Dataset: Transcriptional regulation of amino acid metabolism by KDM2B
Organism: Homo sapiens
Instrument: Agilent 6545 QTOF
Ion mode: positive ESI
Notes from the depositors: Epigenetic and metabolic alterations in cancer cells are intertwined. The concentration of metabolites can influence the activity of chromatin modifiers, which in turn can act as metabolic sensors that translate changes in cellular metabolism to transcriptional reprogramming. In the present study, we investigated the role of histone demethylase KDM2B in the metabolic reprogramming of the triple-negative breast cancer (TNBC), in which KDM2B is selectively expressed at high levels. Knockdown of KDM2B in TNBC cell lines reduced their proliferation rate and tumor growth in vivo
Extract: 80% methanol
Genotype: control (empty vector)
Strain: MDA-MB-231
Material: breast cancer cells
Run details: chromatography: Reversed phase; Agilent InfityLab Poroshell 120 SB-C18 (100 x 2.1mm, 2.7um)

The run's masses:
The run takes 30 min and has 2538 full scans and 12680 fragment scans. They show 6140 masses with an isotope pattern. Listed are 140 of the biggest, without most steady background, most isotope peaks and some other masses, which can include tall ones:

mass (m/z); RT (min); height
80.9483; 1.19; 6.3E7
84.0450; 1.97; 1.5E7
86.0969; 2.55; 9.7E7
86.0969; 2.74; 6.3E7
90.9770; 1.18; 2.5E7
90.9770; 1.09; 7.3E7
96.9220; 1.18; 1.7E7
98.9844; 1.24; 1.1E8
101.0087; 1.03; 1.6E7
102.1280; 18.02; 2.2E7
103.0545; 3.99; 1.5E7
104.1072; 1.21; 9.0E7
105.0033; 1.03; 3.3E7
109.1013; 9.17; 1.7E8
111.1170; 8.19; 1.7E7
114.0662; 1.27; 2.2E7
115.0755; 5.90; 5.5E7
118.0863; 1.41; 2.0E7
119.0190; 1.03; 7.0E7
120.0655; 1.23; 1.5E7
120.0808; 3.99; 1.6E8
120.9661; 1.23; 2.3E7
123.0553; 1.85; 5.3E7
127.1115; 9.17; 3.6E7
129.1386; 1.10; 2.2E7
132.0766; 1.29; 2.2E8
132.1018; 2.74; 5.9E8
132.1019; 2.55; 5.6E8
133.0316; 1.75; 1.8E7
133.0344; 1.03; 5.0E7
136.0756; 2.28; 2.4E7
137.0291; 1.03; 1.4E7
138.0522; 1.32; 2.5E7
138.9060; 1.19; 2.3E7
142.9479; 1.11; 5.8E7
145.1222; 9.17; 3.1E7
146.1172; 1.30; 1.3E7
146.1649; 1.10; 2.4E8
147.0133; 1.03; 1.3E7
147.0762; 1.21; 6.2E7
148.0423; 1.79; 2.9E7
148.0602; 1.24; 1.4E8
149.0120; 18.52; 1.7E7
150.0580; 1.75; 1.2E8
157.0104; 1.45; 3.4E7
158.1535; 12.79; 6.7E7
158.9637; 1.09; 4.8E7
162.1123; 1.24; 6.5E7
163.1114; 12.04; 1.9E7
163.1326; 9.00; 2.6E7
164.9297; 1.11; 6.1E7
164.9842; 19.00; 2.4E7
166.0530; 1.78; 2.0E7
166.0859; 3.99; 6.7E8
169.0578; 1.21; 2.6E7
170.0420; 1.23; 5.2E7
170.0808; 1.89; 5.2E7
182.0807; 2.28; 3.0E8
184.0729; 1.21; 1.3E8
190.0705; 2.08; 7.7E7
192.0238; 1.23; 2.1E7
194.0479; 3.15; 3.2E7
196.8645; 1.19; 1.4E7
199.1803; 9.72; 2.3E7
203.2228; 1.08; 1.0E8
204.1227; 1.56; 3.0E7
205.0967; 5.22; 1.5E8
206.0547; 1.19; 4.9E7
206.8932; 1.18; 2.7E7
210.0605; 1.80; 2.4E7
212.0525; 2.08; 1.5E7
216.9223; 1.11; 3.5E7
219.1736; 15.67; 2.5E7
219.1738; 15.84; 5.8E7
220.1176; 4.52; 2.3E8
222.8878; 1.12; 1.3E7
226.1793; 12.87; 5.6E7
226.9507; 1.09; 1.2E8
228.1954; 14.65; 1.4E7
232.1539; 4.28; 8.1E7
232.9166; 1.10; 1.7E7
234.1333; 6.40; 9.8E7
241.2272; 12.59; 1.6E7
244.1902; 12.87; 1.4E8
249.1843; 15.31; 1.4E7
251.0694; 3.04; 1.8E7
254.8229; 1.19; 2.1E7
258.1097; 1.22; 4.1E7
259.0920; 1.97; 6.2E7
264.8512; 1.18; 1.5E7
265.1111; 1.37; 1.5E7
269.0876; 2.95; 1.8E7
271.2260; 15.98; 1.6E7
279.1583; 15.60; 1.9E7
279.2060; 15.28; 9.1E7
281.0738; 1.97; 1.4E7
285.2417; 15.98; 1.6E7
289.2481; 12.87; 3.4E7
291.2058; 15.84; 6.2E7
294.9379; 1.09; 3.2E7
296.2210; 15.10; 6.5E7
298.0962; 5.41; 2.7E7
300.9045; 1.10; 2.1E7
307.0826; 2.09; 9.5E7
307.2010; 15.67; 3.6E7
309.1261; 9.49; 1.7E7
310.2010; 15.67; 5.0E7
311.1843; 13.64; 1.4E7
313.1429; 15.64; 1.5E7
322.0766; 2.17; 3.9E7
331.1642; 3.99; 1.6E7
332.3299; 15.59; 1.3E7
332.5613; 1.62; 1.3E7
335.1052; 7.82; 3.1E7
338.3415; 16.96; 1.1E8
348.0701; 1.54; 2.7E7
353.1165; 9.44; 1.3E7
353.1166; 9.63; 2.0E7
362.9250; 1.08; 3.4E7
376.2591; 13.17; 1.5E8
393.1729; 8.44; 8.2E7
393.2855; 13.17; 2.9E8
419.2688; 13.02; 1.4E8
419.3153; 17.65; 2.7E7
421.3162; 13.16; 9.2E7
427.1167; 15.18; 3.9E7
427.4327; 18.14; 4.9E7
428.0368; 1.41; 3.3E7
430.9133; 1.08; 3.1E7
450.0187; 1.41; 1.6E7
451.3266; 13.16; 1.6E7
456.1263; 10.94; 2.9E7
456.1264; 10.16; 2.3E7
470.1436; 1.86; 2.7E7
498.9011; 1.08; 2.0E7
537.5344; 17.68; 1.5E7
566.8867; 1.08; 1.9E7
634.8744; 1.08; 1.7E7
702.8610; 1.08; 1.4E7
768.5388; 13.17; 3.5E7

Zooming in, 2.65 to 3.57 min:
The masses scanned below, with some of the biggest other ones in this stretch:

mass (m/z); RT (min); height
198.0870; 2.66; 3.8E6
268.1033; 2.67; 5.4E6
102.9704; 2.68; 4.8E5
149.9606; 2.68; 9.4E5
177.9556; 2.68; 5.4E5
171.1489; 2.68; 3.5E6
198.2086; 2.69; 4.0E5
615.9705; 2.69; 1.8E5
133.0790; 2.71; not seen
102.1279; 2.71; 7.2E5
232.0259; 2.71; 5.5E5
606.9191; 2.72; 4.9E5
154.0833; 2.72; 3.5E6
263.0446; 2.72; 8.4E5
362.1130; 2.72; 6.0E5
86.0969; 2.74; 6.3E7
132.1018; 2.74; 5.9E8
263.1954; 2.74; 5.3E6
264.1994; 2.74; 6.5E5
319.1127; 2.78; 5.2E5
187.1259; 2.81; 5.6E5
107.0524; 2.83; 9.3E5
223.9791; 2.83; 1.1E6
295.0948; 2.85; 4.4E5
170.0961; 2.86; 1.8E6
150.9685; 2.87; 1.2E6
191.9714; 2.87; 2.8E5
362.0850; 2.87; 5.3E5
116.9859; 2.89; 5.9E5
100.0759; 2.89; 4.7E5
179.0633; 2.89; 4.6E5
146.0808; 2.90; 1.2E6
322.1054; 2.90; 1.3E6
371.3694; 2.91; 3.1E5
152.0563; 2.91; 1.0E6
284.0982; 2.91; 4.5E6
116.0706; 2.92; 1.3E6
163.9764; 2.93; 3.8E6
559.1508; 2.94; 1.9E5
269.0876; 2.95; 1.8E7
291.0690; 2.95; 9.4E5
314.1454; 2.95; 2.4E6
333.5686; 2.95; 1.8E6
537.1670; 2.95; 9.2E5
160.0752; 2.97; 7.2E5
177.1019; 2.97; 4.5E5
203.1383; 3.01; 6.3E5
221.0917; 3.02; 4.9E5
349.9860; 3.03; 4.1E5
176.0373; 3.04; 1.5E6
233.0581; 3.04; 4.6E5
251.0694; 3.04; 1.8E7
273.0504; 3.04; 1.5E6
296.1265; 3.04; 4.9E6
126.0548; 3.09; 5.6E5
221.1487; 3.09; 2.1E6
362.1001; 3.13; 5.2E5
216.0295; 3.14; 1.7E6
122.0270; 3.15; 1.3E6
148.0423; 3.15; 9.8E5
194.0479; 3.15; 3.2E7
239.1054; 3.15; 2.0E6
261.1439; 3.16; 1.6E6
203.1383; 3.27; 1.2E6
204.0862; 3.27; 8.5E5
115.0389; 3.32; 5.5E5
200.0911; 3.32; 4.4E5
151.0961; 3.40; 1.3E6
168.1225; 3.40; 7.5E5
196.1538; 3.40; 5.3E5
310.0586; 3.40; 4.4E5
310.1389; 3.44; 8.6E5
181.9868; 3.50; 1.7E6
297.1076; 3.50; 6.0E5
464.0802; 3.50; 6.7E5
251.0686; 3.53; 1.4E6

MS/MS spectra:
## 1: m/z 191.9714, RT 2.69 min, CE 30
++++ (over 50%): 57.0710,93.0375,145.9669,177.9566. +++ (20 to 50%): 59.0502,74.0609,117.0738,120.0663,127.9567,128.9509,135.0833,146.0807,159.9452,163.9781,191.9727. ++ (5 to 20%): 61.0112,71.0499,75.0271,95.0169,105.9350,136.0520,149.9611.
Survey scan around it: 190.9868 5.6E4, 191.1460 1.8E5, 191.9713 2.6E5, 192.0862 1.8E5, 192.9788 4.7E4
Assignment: Reads as inorganic or metal-containing ion. (p = 0.80)

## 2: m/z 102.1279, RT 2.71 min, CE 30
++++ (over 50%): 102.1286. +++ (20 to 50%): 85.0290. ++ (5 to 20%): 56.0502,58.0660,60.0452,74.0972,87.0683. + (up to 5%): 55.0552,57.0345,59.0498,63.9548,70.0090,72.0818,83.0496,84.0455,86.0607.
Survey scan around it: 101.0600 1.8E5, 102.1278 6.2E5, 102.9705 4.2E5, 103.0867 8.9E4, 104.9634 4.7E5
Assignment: C6H16N+; most likely C6H15N as [M+H]+. No structure assigned.

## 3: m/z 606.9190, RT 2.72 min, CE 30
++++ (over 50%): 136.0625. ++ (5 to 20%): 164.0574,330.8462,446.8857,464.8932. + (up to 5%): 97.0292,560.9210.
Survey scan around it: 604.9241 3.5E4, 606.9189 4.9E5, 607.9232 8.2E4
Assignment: By mass alone: 164.0574 C6H6N5O+, 136.0625 C5H6N5+. Possible markers: 136.0625 (protonated adenine).

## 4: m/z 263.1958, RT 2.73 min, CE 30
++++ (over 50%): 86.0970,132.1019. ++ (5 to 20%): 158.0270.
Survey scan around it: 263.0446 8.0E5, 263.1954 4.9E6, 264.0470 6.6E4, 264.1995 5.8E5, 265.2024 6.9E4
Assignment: Composition C12H27N2O4+; not identified further. (p = 1.00). Likely class: Carboxylic acids and derivatives.
Annotated peaks: 86.0970 C5H12N+ | 132.1019 C6H14NO2+

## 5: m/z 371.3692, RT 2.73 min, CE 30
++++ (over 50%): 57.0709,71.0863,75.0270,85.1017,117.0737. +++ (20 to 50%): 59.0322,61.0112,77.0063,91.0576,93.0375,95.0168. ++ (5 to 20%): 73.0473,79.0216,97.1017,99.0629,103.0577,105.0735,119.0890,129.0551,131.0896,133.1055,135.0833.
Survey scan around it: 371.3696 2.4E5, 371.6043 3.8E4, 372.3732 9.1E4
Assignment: By mass alone: 129.0551 C6H9O3+, 97.1017 C7H13+, 85.1017 C6H13+.

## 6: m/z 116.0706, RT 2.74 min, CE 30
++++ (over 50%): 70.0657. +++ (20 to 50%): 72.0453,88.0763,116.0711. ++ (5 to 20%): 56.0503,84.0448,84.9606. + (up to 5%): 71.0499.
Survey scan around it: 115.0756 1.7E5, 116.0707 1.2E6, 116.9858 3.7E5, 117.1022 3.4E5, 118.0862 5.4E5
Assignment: C5H10NO2+; most likely C5H9NO2 as [M+H]+. No structure assigned. (p = 0.77).
Annotated peaks: 56.0503 C3H6N+ (loss of C2H4O2) | 70.0657 C4H8N+ (loss of CH2O2) | 71.0499 C4H7O+ (loss of CH3NO) | 72.0453 C3H6NO+ (loss of C2H4O) | 84.0448 C4H6NO+ (loss of CH4O) | 88.0763 C4H10NO+ (loss of CO) | 116.0711 C5H10NO2+ precursor

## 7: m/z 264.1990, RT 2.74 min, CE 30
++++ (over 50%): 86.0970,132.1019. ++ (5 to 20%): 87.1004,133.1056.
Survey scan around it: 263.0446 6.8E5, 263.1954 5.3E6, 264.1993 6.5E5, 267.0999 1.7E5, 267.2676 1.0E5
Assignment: Composition C12H27N2O4+; not identified further. The selected precursor is its M+1 isotope peak. (p = 0.97)

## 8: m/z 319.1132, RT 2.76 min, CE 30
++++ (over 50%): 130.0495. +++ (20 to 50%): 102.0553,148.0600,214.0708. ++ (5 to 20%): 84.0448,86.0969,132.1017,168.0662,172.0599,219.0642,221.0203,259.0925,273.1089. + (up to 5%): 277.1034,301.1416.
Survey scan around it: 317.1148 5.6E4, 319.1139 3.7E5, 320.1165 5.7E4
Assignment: C12H19N2O8+; most likely C12H18N2O8 as [M+H]+. No structure assigned. (p = 0.96). Likely class: Carboxylic acids and derivatives.
Annotated peaks: 84.0448 C4H6NO+ | 86.0969 C5H12N+ | 102.0553 C4H8NO2+ | 130.0495 C5H8NO3+ | 132.1017 C6H14NO2+ | 148.0600 C5H10NO4+ | 168.0662 C8H10NO3+ | 214.0708 C9H12NO5+ | 221.0203 C9H5N2O5+ | 259.0925 C10H15N2O6+ (loss of C2H4O2) | 273.1089 C11H17N2O6+ (loss of CH2O2) | 277.1034 C10H17N2O7+ (loss of C2H2O)
Chance of each structure for C12H18N2O8 [M+H]+: CC(=O)NC(CCC(=O)NC(CCC(=O)O)C(=O)O)C(=O)O (in silico), p=0.19 | CC(=O)NC(CCC(=O)O)C(=O)NC(CCC(=O)O)C(=O)O, p=0.04 | other, p=0.77

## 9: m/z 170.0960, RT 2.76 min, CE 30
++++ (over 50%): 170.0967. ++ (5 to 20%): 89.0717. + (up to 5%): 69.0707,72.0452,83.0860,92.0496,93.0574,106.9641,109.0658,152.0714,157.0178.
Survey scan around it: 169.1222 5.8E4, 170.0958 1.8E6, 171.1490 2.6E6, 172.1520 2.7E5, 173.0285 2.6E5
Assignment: Composition C12H12N+; not identified further.

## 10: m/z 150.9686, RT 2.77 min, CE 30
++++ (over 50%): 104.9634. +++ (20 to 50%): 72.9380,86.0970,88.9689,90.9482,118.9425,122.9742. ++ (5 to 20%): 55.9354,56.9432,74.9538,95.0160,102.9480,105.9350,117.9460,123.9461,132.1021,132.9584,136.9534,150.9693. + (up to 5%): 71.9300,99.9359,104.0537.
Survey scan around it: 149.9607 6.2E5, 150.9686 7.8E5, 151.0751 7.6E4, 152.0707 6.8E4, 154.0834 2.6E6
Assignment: Reads as inorganic or metal-containing ion. (p = 0.80)

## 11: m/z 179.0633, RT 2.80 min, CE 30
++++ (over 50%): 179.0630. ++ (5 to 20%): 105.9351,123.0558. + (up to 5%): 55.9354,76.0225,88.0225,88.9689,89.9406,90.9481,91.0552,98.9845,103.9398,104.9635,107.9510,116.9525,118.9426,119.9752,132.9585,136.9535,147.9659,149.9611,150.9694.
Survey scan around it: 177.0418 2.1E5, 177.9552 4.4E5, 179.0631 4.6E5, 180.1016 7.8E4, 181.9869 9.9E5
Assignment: Reads as inorganic or metal-containing ion. (p = 0.80)

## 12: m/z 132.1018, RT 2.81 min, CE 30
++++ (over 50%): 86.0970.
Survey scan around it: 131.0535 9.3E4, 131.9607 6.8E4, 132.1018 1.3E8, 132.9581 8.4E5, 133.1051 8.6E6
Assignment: Composition C6H14NO2+; not identified further. (p = 1.00). Likely class: Carboxylic acids and derivatives. Possibly formed in the source.
Annotated peaks: 86.0970 C5H12N+ (loss of CH2O2)

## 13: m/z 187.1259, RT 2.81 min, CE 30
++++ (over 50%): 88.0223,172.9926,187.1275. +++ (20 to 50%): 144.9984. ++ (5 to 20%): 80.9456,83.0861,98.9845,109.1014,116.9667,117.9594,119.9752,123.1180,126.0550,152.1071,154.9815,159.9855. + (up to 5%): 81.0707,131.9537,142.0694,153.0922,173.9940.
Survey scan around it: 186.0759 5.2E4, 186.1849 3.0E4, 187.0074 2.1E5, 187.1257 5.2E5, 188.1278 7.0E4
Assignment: C9H19N2S+; most likely C9H18N2S as [M+H]+. No structure assigned.

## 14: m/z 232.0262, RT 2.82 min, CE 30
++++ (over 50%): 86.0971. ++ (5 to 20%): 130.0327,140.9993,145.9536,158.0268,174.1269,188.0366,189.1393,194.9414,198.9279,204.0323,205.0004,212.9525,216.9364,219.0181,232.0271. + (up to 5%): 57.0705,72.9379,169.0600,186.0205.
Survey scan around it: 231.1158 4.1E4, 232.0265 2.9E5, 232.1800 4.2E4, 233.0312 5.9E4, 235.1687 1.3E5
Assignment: Losses from the precursor: CO2 to 188.0366, C2H2O3 to 158.0268.

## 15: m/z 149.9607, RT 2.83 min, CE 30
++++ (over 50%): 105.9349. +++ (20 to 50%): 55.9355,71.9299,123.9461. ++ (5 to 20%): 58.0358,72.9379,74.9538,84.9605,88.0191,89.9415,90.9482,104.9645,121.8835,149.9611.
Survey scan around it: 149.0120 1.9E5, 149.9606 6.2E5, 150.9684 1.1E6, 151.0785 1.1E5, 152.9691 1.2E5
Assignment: Reads as inorganic or metal-containing ion. (p = 0.80)

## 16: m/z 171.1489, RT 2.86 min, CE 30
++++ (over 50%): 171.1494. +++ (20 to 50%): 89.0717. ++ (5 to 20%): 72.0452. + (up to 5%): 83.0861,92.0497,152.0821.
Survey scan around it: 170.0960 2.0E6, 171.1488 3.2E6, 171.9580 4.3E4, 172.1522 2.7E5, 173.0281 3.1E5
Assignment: [M+H]+ of C9H18N2O; best candidate, uncertain: 3-Cyclohexyl-1,1-dimethylurea, CN(C)C(=O)NC1CCCCC1. (p = 0.65).
Annotated peaks: 72.0452 C3H6NO+ (loss of C6H13N) | 83.0861 C6H11+ (loss of C3H8N2O) | 89.0717 C3H9N2O+ (loss of C6H10) | 92.0497 C6H6N+ | 171.1494 C9H19N2O+ precursor
Chance of each structure for C9H18N2O [M+H]+: 3-Cyclohexyl-1,1-dimethylurea, CN(C)C(=O)NC1CCCCC1, p=0.65 | other, p=0.35

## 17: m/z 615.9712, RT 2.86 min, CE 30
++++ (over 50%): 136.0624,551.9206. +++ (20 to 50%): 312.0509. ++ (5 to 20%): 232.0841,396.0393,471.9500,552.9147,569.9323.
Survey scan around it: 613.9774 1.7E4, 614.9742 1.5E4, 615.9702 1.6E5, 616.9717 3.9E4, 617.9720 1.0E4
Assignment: Losses from the precursor: C2H6O to 569.9323. By mass alone: 136.0624 C5H6N5+. Possible markers: 136.0624 (protonated adenine).

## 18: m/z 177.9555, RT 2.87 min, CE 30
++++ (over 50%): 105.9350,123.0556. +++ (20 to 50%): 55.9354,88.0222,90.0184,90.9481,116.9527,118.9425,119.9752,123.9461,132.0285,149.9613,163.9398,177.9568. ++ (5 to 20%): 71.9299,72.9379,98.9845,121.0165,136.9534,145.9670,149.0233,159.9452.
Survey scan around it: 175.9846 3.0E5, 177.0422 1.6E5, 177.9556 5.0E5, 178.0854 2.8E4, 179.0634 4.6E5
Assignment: Reads as inorganic or metal-containing ion. (p = 0.80)

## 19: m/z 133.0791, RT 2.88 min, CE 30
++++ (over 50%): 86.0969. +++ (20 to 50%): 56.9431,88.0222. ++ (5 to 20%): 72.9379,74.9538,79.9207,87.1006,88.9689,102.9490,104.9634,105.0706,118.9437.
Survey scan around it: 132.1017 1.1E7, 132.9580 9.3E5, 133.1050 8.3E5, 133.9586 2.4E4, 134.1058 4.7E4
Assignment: C5H13N2S+; most likely C5H12N2S as [M+H]+. No structure assigned. A better scan would help confirm this. (p = 0.70).
Annotated peaks: 86.0969 C5H12N+ (loss of HNS) | 88.0222 C3H6NS+ (loss of C2H7N)
Chance of each structure for C5H12N2S [M+H]+: Tetramethylthiourea, CN(C)C(=S)N(C)C, p=0.18 | other, p=0.82

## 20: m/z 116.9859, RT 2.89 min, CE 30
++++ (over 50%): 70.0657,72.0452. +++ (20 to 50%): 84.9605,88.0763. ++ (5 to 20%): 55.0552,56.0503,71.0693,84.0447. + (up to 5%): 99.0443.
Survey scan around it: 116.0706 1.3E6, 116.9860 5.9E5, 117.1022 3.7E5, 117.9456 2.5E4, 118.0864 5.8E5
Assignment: Losses from the precursor: CH4O to 84.9605.

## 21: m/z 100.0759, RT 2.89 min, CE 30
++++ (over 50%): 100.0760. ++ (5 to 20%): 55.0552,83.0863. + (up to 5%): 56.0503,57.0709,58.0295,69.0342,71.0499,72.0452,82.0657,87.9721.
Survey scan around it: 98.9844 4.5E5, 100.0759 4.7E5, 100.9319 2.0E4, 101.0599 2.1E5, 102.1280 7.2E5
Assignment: Losses from the precursor: H2O to 82.0657, C2H4 to 72.0452, C3H6 to 58.0295, CH3NO to 55.0552. By mass alone: 82.0657 C5H8N+.

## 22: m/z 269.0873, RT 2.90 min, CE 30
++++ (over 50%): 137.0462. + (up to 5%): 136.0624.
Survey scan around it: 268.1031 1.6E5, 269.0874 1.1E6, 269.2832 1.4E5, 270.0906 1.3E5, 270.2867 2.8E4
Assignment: C10H12N4O5, seen as [M+H]+; assigned to Inosine, O=c1nc[nH]c2c1ncn2C1OC(CO)C(O)C1O. (p = 0.91). Likely class: Purine nucleosides.
Annotated peaks: 137.0462 C5H5N4O+ from *n1cnc2c(=O)nc[nH]c21
Chance of each structure for C10H12N4O5 [M+H]+: Inosine, O=c1nc[nH]c2c1ncn2C1OC(CO)C(O)C1O, p=0.91 | other, p=0.09

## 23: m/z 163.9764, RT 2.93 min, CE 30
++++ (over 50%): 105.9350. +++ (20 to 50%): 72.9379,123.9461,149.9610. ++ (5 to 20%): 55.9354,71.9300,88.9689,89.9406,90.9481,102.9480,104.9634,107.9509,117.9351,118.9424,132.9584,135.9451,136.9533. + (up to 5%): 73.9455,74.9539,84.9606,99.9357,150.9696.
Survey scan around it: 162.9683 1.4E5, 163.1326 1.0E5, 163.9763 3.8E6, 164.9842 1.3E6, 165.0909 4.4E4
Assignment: Reads as inorganic or metal-containing ion. (p = 0.80)

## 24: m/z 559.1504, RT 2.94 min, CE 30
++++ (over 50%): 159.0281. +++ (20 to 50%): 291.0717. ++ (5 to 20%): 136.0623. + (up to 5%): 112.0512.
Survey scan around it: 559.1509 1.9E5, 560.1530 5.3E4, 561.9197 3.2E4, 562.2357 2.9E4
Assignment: Appears at about the same time as scan 22, and together they fit one molecule, C10H12N4O5, as [M+H]+ there and [2M+Na]+ here. So this ion is probably C20H24N8NaO10+.
Annotated peaks: 112.0512 C4H6N3O+ | 136.0623 C5H6N5+ | 159.0281 C5H4N4NaO+

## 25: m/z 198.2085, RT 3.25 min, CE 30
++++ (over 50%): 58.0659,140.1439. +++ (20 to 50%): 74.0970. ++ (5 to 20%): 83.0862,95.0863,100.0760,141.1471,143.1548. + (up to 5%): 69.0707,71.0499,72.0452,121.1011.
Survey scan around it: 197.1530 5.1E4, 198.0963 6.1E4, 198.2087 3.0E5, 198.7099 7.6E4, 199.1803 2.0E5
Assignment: By mass alone: 143.1548 C8H19N2+, 140.1439 C9H18N+.

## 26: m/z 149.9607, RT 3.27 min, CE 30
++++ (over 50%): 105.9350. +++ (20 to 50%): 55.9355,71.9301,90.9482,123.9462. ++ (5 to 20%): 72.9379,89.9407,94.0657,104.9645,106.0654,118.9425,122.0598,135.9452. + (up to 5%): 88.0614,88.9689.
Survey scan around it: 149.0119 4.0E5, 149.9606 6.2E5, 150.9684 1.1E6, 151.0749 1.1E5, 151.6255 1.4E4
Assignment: Reads as inorganic or metal-containing ion. (p = 0.80)

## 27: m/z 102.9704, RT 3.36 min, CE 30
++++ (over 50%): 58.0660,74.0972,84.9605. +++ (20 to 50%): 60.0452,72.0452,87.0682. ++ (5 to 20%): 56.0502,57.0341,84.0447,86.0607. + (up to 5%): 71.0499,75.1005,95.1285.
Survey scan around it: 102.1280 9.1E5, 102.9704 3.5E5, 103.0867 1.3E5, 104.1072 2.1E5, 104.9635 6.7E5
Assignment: Losses from the precursor: H2O to 84.9605.

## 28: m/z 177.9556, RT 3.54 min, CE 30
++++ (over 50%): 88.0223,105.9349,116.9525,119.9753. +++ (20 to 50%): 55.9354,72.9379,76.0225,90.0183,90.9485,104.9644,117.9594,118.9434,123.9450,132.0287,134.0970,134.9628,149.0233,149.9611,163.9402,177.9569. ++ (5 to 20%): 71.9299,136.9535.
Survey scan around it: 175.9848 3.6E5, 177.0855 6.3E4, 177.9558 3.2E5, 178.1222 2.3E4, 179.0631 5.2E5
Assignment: Reads as inorganic or metal-containing ion. (p = 0.80)

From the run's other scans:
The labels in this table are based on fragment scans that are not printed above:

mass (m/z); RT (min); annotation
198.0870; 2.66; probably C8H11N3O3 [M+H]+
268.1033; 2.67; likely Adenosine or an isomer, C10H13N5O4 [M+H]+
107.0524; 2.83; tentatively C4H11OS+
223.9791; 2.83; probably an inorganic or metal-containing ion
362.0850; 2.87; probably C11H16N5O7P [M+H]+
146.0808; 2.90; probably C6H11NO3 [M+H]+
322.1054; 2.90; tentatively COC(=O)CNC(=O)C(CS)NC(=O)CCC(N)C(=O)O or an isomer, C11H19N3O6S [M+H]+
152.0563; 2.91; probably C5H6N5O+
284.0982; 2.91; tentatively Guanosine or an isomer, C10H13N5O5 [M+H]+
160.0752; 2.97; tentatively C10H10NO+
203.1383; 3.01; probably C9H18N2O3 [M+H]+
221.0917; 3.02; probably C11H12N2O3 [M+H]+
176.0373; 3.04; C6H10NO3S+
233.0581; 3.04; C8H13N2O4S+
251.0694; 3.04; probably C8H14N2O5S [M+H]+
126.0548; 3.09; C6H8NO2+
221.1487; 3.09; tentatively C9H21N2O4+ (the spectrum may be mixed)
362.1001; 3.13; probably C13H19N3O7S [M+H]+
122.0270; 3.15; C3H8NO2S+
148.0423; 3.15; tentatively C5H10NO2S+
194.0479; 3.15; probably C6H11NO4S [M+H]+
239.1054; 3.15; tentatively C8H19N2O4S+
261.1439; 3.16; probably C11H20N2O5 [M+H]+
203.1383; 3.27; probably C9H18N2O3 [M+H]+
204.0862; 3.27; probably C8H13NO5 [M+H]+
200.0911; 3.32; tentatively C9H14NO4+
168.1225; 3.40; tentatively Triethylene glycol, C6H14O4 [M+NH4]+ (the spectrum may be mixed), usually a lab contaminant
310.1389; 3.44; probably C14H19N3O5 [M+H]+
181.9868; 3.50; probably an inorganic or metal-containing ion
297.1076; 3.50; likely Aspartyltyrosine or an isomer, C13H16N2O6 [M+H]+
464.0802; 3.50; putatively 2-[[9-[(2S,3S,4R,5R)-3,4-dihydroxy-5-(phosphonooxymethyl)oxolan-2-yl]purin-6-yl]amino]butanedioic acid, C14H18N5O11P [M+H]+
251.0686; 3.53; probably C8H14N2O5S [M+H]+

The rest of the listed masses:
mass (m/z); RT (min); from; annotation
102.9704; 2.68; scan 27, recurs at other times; not assigned (perhaps background, or a peak's tail)
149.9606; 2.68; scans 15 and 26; probably an inorganic or metal-containing ion
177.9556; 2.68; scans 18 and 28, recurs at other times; probably an inorganic or metal-containing ion (perhaps background, or a peak's tail)
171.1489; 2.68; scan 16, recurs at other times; tentatively 3-Cyclohexyl-1,1-dimethylurea, C9H18N2O [M+H]+ (perhaps background, or a peak's tail)
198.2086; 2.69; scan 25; not assigned
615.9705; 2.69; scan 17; not assigned
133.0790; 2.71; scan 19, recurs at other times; probably C5H12N2S [M+H]+ (not in the survey scan, so doubtful) (perhaps background, or a peak's tail)
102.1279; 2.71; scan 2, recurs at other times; probably C6H15N [M+H]+ (perhaps background, or a peak's tail)
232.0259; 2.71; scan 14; not assigned
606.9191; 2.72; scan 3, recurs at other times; not assigned (perhaps background, or a peak's tail)
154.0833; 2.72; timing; probably [M+Na]+ of the molecule that gives 132.1018 (C6H13NO2)
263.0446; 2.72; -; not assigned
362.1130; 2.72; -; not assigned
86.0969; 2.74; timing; probably an in-source fragment of the molecule that gives 132.1018 (C6H13NO2)
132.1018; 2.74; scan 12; C6H14NO2+, which with 154.0833, 263.1954 and 86.0969 fits [M+H]+ of C6H13NO2
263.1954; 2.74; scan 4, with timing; probably [2M+H]+ of the molecule that gives 132.1018 (C6H13NO2)
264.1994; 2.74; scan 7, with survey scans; probably an isotope peak of 263.1954
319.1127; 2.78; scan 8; probably C12H18N2O8 [M+H]+
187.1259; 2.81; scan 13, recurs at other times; probably C9H18N2S [M+H]+ (perhaps background, or a peak's tail)
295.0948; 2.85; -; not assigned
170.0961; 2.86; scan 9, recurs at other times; probably C12H12N+ (perhaps background, or a peak's tail)
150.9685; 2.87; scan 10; probably an inorganic or metal-containing ion
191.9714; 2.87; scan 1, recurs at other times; probably an inorganic or metal-containing ion (perhaps background, or a peak's tail)
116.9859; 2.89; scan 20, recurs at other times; not assigned (perhaps background, or a peak's tail)
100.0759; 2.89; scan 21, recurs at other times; not assigned (perhaps background, or a peak's tail)
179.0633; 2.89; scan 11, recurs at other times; probably an inorganic or metal-containing ion (perhaps background, or a peak's tail)
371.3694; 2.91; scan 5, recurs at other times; not assigned (perhaps background, or a peak's tail)
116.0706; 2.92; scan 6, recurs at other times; probably C5H9NO2 [M+H]+ (perhaps background, or a peak's tail)
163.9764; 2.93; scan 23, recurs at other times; probably an inorganic or metal-containing ion (perhaps background, or a peak's tail)
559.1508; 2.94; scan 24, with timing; probably [2M+Na]+ of the molecule that gives 269.0876 (Inosine)
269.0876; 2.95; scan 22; Inosine, C10H12N4O5 [M+H]+
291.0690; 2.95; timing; probably [M+Na]+ of the molecule that gives 269.0876 (Inosine)
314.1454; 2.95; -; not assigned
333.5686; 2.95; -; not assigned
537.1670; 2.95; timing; probably [2M+H]+ of the molecule that gives 269.0876 (Inosine)
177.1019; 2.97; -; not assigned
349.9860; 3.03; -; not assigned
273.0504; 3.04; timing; probably [M+Na]+ of the molecule that gives 251.0694 (C8H14N2O5S)
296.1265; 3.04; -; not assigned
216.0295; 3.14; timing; probably [M+Na]+ of the molecule that gives 194.0479 (C6H11NO4S)
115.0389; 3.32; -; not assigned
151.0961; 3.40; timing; probably [M+H]+ of the molecule that gives 168.1225 (tentatively Triethylene glycol), usually a lab contaminant
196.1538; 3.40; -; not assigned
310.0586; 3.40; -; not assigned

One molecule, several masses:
- At 2.74 min, 4 masses probably come from one molecule, C6H13NO2: 132.1018 [M+H]+, 154.0833 [M+Na]+, 263.1954 [2M+H]+ and 86.0969 fragment.
- At 2.95 min, 4 masses probably come from one molecule, Inosine (C10H12N4O5): 269.0876 [M+H]+, 291.0690 [M+Na]+, 537.1670 [2M+H]+ and 559.1508 [2M+Na]+.
- At 3.04 min, 2 masses probably come from one molecule, C8H14N2O5S: 251.0694 [M+H]+ and 273.0504 [M+Na]+.
- At 3.15 min, 2 masses probably come from one molecule, C6H11NO4S: 194.0479 [M+H]+ and 216.0295 [M+Na]+.
- At 3.40 min, 2 masses probably come from one molecule, tentatively Triethylene glycol (C6H14O4), usually a lab contaminant: 168.1225 [M+NH4]+ and 151.0961 [M+H]+.